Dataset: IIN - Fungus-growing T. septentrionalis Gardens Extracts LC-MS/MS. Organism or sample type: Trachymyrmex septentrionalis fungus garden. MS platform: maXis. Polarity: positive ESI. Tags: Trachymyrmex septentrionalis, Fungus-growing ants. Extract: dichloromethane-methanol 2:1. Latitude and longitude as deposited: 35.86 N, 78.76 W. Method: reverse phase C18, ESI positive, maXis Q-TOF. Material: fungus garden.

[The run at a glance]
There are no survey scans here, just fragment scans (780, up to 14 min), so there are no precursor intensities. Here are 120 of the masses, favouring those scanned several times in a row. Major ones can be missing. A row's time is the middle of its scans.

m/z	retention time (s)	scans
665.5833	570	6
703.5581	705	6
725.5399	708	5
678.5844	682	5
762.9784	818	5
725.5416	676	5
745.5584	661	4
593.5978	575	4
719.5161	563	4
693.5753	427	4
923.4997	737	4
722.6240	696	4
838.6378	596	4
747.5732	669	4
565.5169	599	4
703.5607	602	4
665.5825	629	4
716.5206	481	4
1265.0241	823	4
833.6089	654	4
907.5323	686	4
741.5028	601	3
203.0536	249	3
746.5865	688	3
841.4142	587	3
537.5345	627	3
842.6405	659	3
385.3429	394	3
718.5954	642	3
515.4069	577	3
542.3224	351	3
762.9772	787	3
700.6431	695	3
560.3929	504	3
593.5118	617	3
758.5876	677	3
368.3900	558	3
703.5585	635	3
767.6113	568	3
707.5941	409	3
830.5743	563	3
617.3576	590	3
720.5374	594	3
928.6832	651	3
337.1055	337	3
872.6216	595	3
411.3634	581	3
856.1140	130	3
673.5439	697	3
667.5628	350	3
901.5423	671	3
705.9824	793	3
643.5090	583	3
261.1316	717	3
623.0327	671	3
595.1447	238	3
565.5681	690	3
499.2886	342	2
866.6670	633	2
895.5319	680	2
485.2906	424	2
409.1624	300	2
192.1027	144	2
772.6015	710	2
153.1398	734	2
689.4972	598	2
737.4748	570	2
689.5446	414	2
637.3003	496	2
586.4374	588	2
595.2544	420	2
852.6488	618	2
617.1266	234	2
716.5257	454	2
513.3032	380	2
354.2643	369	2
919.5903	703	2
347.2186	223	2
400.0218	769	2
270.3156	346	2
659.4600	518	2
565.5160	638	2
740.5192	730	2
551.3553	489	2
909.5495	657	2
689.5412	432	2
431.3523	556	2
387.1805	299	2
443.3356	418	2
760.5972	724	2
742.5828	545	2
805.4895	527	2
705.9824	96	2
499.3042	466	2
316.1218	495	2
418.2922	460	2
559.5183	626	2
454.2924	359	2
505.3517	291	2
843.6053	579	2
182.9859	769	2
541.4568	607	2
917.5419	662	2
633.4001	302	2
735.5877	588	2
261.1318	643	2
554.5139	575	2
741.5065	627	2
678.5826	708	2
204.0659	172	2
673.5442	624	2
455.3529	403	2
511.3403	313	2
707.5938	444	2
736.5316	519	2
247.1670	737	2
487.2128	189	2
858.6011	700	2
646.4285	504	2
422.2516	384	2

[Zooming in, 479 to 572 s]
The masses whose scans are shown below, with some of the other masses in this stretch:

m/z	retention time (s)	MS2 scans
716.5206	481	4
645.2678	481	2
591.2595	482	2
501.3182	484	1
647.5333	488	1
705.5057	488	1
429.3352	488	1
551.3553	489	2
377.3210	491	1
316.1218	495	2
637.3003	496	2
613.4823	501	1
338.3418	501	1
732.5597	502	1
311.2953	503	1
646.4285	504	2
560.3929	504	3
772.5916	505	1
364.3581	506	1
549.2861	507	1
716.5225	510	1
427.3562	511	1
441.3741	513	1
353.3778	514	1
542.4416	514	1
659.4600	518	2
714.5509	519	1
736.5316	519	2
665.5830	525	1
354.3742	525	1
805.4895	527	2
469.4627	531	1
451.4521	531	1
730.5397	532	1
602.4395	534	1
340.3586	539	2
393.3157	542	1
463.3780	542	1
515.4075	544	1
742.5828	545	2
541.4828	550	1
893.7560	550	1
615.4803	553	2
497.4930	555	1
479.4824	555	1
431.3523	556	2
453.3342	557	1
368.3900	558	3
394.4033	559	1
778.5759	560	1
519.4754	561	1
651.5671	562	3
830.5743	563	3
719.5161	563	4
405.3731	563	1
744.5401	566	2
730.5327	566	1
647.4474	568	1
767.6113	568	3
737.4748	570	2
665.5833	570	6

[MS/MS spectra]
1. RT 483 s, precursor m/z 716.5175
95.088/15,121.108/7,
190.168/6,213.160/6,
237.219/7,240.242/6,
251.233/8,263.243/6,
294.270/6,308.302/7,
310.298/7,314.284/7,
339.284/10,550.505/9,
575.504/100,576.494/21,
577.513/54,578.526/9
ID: Ion formula C39H75NO8P+; adduct and structure open. Class: Glycerophospholipids.
Assigned peaks:
237.219 C16H29O+
314.284 C22H36N+
575.504 C37H67O4+

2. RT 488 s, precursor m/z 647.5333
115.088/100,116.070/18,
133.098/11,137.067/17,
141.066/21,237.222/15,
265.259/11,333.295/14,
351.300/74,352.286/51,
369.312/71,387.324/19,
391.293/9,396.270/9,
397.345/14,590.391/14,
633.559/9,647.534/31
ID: Best ion formula, uncertain: C39H71N2O5+.
Ranked candidates for C39H70N2O5 [M+H]+:
CCC=CCC=CCC=CCCCCCCCC(=O)OC(CCCCCCCC)CCCCCCC(=O)NC(CCCN)C(=O)O (19%)
not listed (81%)
Assigned peaks:
115.088 C5H11N2O+
116.070 C5H10NO2+
133.098 C5H13N2O2+
141.066 C6H9N2O2+
237.222 C16H29O+
351.300 C21H39N2O2+
352.286 C21H38NO3+
391.293 C23H39N2O3+
647.534 C39H71N2O5+ (precursor)

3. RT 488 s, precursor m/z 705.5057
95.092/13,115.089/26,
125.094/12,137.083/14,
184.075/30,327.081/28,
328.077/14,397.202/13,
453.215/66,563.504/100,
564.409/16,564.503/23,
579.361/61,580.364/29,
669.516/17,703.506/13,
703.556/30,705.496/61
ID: No confident formula. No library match.

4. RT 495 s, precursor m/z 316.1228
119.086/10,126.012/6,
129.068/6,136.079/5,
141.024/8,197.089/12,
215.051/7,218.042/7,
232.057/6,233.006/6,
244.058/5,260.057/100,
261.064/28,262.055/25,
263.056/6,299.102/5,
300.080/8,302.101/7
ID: Fragments with one fitting formula: 119.086 C9H11+. No confident formula. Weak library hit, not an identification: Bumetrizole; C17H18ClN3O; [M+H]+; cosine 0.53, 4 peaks.

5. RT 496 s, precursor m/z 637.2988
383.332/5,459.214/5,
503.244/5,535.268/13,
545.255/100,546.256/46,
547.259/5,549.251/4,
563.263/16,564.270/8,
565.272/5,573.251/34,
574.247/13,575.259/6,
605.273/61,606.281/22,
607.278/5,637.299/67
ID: Likely formula C37H40N4O6 ([M+H]+, ion C37H41N4O6+). Class: Tetrapyrroles and derivatives.
Ranked candidates for C37H40N4O6 [M+H]+:
C=Cc1c(C)c2cc3[nH]c(cc4nc(c(CC(=O)OC)c5nc(cc1[nH]2)C(C)=C5C(=O)OC)C(CCC(=O)OC)C4C)c(C)c3C=C (33%)
C=Cc1cc2cc3[nH]c(cc4nc(cc5nc(cc1[nH]2)C(C)=C5CCC(=O)OC)C(CCC(=O)OC)=C4C)c(C)c3CCC(=O)OC (3%)
not listed (64%)
Assigned peaks:
535.268 C33H35N4O3+
545.255 C34H33N4O3+ (C3H8O3 lost)
549.251 C33H33N4O4+ (C4H8O2 lost)
563.263 C34H35N4O4+ (C3H6O2 lost)
564.270 C36H38NO5+ (CH3N3O lost)
565.272 C35H37N2O5+ (C2H4N2O lost)
573.251 C35H33N4O4+
605.273 C36H37N4O5+ (CH4O lost)
637.299 C37H41N4O6+ (precursor)

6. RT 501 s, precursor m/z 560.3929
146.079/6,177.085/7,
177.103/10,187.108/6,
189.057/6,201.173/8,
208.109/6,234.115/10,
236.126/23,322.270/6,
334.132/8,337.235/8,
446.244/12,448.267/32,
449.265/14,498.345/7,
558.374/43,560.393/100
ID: Best ion formula, uncertain: C31H55NNaO6+. A better scan would help confirm this.

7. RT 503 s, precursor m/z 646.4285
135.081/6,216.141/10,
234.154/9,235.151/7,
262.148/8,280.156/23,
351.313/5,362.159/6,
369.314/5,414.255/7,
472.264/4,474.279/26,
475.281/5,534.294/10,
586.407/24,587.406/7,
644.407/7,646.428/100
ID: Best ion formula, uncertain: C35H61NNaO8+.
Assigned peaks:
135.081 C9H11O+
280.156 C15H22NO4+
362.159 C17H25NNaO6+
472.264 C25H39NNaO6+
474.279 C25H41NNaO6+
586.407 C33H57NNaO6+ (C2H4O2 lost)
646.428 C35H61NNaO8+ (precursor)

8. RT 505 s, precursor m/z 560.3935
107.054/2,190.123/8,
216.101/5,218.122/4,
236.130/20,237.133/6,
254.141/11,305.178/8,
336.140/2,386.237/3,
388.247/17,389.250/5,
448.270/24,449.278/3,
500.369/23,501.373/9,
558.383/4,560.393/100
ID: Likely formula C31H55NO6 ([M+Na]+, ion C31H55NNaO6+).
Assigned peaks:
190.123 C12H16NO+
216.101 C13H14NO2+
236.130 C13H18NO3+
336.140 C15H23NNaO6+
388.247 C21H35NNaO4+
448.270 C23H39NNaO6+
500.369 C29H51NNaO4+ (C2H4O2 lost)
560.393 C31H55NNaO6+ (precursor)

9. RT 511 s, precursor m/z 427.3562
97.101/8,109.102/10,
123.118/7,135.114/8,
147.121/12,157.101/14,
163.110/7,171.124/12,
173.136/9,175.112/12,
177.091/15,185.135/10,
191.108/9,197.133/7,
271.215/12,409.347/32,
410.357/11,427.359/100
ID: Ion formula C29H47O2+; adduct and structure open. Class: Steroids and steroid derivatives.
Assigned peaks:
97.101 C7H13+
109.102 C8H13+
123.118 C9H15+
157.101 C12H13+
175.112 C12H15O+
177.091 C11H13O2+
191.108 C12H15O2+
197.133 C15H17+
409.347 C29H45O+ (H2O lost)
427.359 C29H47O2+ (precursor)

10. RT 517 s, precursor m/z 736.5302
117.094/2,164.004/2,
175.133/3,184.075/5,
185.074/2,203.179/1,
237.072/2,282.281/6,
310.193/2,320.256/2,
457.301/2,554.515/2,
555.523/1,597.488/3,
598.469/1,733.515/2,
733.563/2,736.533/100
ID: [M+H]+ of PC O-34:6, C42H74NO7P (rule-based lipid annotation). Only the total of carbons and double bonds is known.
Assigned peaks:
175.133 C9H19O3+
203.179 C15H23+
282.281 C18H36NO+
554.515 C34H68NO4+
736.533 C42H75NO7P+ (precursor)

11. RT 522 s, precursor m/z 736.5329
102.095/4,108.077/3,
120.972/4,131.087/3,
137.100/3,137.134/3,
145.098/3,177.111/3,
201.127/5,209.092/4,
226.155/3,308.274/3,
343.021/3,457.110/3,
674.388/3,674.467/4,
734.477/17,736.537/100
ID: Best ion formula, uncertain: C40H75NNaO9+. Another ion of the same compound would help confirm this.

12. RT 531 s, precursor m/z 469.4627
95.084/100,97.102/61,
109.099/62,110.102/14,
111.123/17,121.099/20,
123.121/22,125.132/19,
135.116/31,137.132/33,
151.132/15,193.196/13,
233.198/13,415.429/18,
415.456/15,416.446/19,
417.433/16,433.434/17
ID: Best ion formula, uncertain: C30H61O3+. A better scan would help confirm this.

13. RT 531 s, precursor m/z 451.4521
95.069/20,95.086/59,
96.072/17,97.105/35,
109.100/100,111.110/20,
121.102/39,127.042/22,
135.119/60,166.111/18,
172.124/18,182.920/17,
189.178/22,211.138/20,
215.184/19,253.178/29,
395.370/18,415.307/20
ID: Fragments with one fitting formula: 121.102 C9H13+, 95.086 C7H11+. No confident formula. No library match.

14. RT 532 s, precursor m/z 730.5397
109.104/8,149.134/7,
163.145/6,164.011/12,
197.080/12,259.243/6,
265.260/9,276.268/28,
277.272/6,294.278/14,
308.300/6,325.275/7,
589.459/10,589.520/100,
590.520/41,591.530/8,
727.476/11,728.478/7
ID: Level 3: PE 35:2 | C40H76NO8P | [M+H]+.
Assigned peaks:
149.134 C11H17+
164.011 C4H7NO4P+
197.080 C10H13O4+
259.243 C19H31+
276.268 C19H34N+
294.278 C19H36NO+
325.275 C20H37O3+
589.459 C33H66O6P+
589.520 C38H69O4+

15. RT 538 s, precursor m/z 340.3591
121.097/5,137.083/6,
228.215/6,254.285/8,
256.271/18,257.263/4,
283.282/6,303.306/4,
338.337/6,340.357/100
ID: Ion formula C22H46NO+; adduct and structure open. A better scan would help confirm this.

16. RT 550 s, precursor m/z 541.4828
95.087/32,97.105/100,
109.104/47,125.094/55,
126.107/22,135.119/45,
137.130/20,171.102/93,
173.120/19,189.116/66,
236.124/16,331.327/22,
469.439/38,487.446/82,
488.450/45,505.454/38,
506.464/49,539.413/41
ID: Best ion formula, uncertain: C33H65O5+. Much of the strong signal is not assigned to this ion.

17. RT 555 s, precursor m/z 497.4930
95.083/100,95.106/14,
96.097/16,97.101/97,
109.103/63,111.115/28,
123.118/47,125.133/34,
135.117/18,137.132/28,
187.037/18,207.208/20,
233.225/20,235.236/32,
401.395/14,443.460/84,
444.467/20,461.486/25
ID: Losses from the precursor: 3 H2O to 443.460. Fragments with one fitting formula: 137.132 C10H17+, 135.117 C10H15+, 125.133 C9H17+, 97.101 C7H13+. No confident formula. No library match.

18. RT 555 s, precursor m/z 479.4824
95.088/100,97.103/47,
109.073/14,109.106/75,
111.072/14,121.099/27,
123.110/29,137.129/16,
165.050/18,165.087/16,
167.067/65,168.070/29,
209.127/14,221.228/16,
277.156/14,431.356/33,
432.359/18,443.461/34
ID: Best ion formula, uncertain: C32H63O2+. Much of the strong signal is not assigned to this ion.

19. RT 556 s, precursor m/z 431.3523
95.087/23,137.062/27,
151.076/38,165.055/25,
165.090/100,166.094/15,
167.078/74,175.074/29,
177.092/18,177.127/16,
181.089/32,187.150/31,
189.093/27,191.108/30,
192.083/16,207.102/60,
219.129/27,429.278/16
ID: Best ion formula, uncertain: C28H47O3+. Much of the strong signal is not assigned to this ion.

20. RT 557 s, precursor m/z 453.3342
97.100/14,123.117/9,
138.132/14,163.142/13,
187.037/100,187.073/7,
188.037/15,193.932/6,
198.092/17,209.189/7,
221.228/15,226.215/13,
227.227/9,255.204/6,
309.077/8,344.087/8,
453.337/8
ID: Best ion formula, uncertain: C28H46NaO3+. Another ion of the same compound would help confirm this.
Assigned peaks:
97.100 C7H13+
123.117 C9H15+
187.037 C9H8NaO3+
187.073 C10H12NaO2+
209.189 C14H25O+
221.228 C16H29+
453.337 C28H46NaO3+ (precursor)

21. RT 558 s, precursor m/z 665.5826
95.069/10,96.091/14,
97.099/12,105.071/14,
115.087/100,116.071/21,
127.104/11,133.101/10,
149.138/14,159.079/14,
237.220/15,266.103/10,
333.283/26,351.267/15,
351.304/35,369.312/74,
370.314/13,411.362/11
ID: Best ion formula, uncertain: C40H77N2O5+.
Ranked candidates for C40H76N2O5 [M+H]+:
CCCCCCCCCCCCCC(CC(=O)NC(CCCN)C(=O)O)OC(=O)CCCCCCCCCC1CC1CCCCCC (18%)
CCCCCCCCCC=CCCCCCCCC(=O)OC(CCCCCCCC)CCCCCCC(=O)NC(CCCN)C(=O)O (11%)
not listed (71%)
Assigned peaks:
105.071 C8H9+
115.087 C5H11N2O+
116.071 C5H10NO2+
133.101 C10H13+
159.079 C11H11O+
237.220 C16H29O+
351.304 C26H39+
369.312 C21H41N2O3+

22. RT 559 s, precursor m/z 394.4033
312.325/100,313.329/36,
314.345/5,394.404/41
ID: Likely formula C26H51NO ([M+H]+, ion C26H52NO+). A better scan would help confirm this.
Ranked candidates for C26H51NO [M+H]+:
CCCCCCCCCCCCCCCCCCCC(=O)NC1CCCCC1 (in silico) (11%)
not listed (89%)
Assigned peaks:
312.325 C20H42NO+ (C6H10 lost)
394.404 C26H52NO+ (precursor)

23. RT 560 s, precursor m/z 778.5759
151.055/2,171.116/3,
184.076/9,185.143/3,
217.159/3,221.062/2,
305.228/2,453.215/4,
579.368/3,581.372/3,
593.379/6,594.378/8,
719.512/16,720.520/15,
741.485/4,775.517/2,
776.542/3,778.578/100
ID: No confident formula. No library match.

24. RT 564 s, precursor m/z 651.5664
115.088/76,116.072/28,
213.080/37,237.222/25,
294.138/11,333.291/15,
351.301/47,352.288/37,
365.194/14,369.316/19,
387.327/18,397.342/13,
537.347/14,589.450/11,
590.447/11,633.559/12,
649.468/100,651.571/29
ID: Ion formula C39H75N2O5+; adduct and structure open. A better scan would help confirm this.

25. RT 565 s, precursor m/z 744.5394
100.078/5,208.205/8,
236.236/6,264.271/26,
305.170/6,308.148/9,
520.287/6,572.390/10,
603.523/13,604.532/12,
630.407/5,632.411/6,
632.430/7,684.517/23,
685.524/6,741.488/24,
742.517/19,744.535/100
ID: Losses from the precursor: C2H4O2 to 684.517, C2H8NO4P to 603.523. No confident formula. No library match.

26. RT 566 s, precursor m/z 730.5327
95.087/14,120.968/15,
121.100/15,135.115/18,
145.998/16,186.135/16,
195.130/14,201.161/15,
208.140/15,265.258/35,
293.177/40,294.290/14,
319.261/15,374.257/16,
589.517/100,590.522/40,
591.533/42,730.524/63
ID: Losses from the precursor: C2H8NO4P to 589.517. Fragments with one fitting formula: 95.087 C7H11+. No confident formula. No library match.

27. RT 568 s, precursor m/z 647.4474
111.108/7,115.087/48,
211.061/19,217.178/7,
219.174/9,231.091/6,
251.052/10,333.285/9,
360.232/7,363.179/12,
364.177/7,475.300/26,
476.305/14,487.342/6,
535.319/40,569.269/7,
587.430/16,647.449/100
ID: Losses from the precursor: C2H4O2 to 587.430. Fragments with one fitting formula: 115.087 C5H11N2O+. No confident formula. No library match.

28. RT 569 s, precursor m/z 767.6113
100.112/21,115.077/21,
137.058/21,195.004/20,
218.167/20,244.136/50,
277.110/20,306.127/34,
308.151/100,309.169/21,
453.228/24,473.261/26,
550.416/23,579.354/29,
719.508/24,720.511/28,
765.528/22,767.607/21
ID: Fragments with one fitting formula: 115.077 C6H11O2+, 100.112 C6H14N+. No confident formula. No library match.

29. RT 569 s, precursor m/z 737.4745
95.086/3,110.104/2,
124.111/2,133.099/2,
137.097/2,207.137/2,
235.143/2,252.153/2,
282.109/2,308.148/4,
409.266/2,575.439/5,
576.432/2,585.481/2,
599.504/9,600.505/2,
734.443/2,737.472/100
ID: Fragments with one fitting formula: 137.097 C9H13O+, 95.086 C7H11+. No confident formula. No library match.

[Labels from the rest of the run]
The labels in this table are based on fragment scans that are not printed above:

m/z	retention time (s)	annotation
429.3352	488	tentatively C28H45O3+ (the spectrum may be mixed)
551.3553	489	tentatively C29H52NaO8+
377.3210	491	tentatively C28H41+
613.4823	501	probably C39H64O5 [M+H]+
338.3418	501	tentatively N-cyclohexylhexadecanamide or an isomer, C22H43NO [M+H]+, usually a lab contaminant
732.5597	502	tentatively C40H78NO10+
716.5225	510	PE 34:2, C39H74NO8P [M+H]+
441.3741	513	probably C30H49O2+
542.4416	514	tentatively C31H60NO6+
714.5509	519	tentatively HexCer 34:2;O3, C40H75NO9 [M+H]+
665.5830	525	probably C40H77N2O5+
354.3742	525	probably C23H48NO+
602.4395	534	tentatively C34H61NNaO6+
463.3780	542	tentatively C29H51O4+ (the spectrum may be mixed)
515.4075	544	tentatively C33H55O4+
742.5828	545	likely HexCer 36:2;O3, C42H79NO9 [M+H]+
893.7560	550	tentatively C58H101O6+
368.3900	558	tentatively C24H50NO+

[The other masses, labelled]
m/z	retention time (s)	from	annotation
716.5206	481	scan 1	C39H75NO8P+
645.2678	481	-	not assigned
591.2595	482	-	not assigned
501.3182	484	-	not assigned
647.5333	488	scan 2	tentatively C39H71N2O5+
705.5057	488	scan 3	not assigned
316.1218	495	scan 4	not assigned
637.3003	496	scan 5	probably C37H40N4O6 [M+H]+
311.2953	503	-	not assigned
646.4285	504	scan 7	tentatively C35H61NNaO8+
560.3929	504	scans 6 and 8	probably C31H55NO6 [M+Na]+
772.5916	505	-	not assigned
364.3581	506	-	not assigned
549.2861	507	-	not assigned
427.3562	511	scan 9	C29H47O2+
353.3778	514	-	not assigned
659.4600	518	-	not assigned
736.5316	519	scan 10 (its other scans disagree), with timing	PC O-34:6, C42H74NO7P [M+H]+, though it may just be [M+Na]+ of the molecule that gives 714.5509 (tentatively HexCer 34:2;O3)
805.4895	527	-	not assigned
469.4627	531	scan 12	tentatively C30H61O3+
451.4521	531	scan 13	not assigned
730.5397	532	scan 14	PE 35:2, C40H76NO8P [M+H]+
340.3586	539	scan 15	probably C22H46NO+
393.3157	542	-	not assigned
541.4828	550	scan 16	tentatively C33H65O5+ (the spectrum may be mixed)
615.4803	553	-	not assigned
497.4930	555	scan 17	not assigned
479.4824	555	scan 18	tentatively C32H63O2+ (the spectrum may be mixed)
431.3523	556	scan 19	tentatively C28H47O3+ (the spectrum may be mixed)
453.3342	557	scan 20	tentatively C28H46NaO3+
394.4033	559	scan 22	probably C26H51NO [M+H]+
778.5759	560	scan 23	not assigned
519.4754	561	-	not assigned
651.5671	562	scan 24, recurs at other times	probably C39H75N2O5+ (perhaps background, or a peak's tail)
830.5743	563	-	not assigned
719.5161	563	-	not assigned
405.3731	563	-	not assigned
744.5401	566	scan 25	not assigned
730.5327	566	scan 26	not assigned
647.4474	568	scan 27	not assigned
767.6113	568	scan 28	not assigned
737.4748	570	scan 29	not assigned
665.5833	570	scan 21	tentatively C40H77N2O5+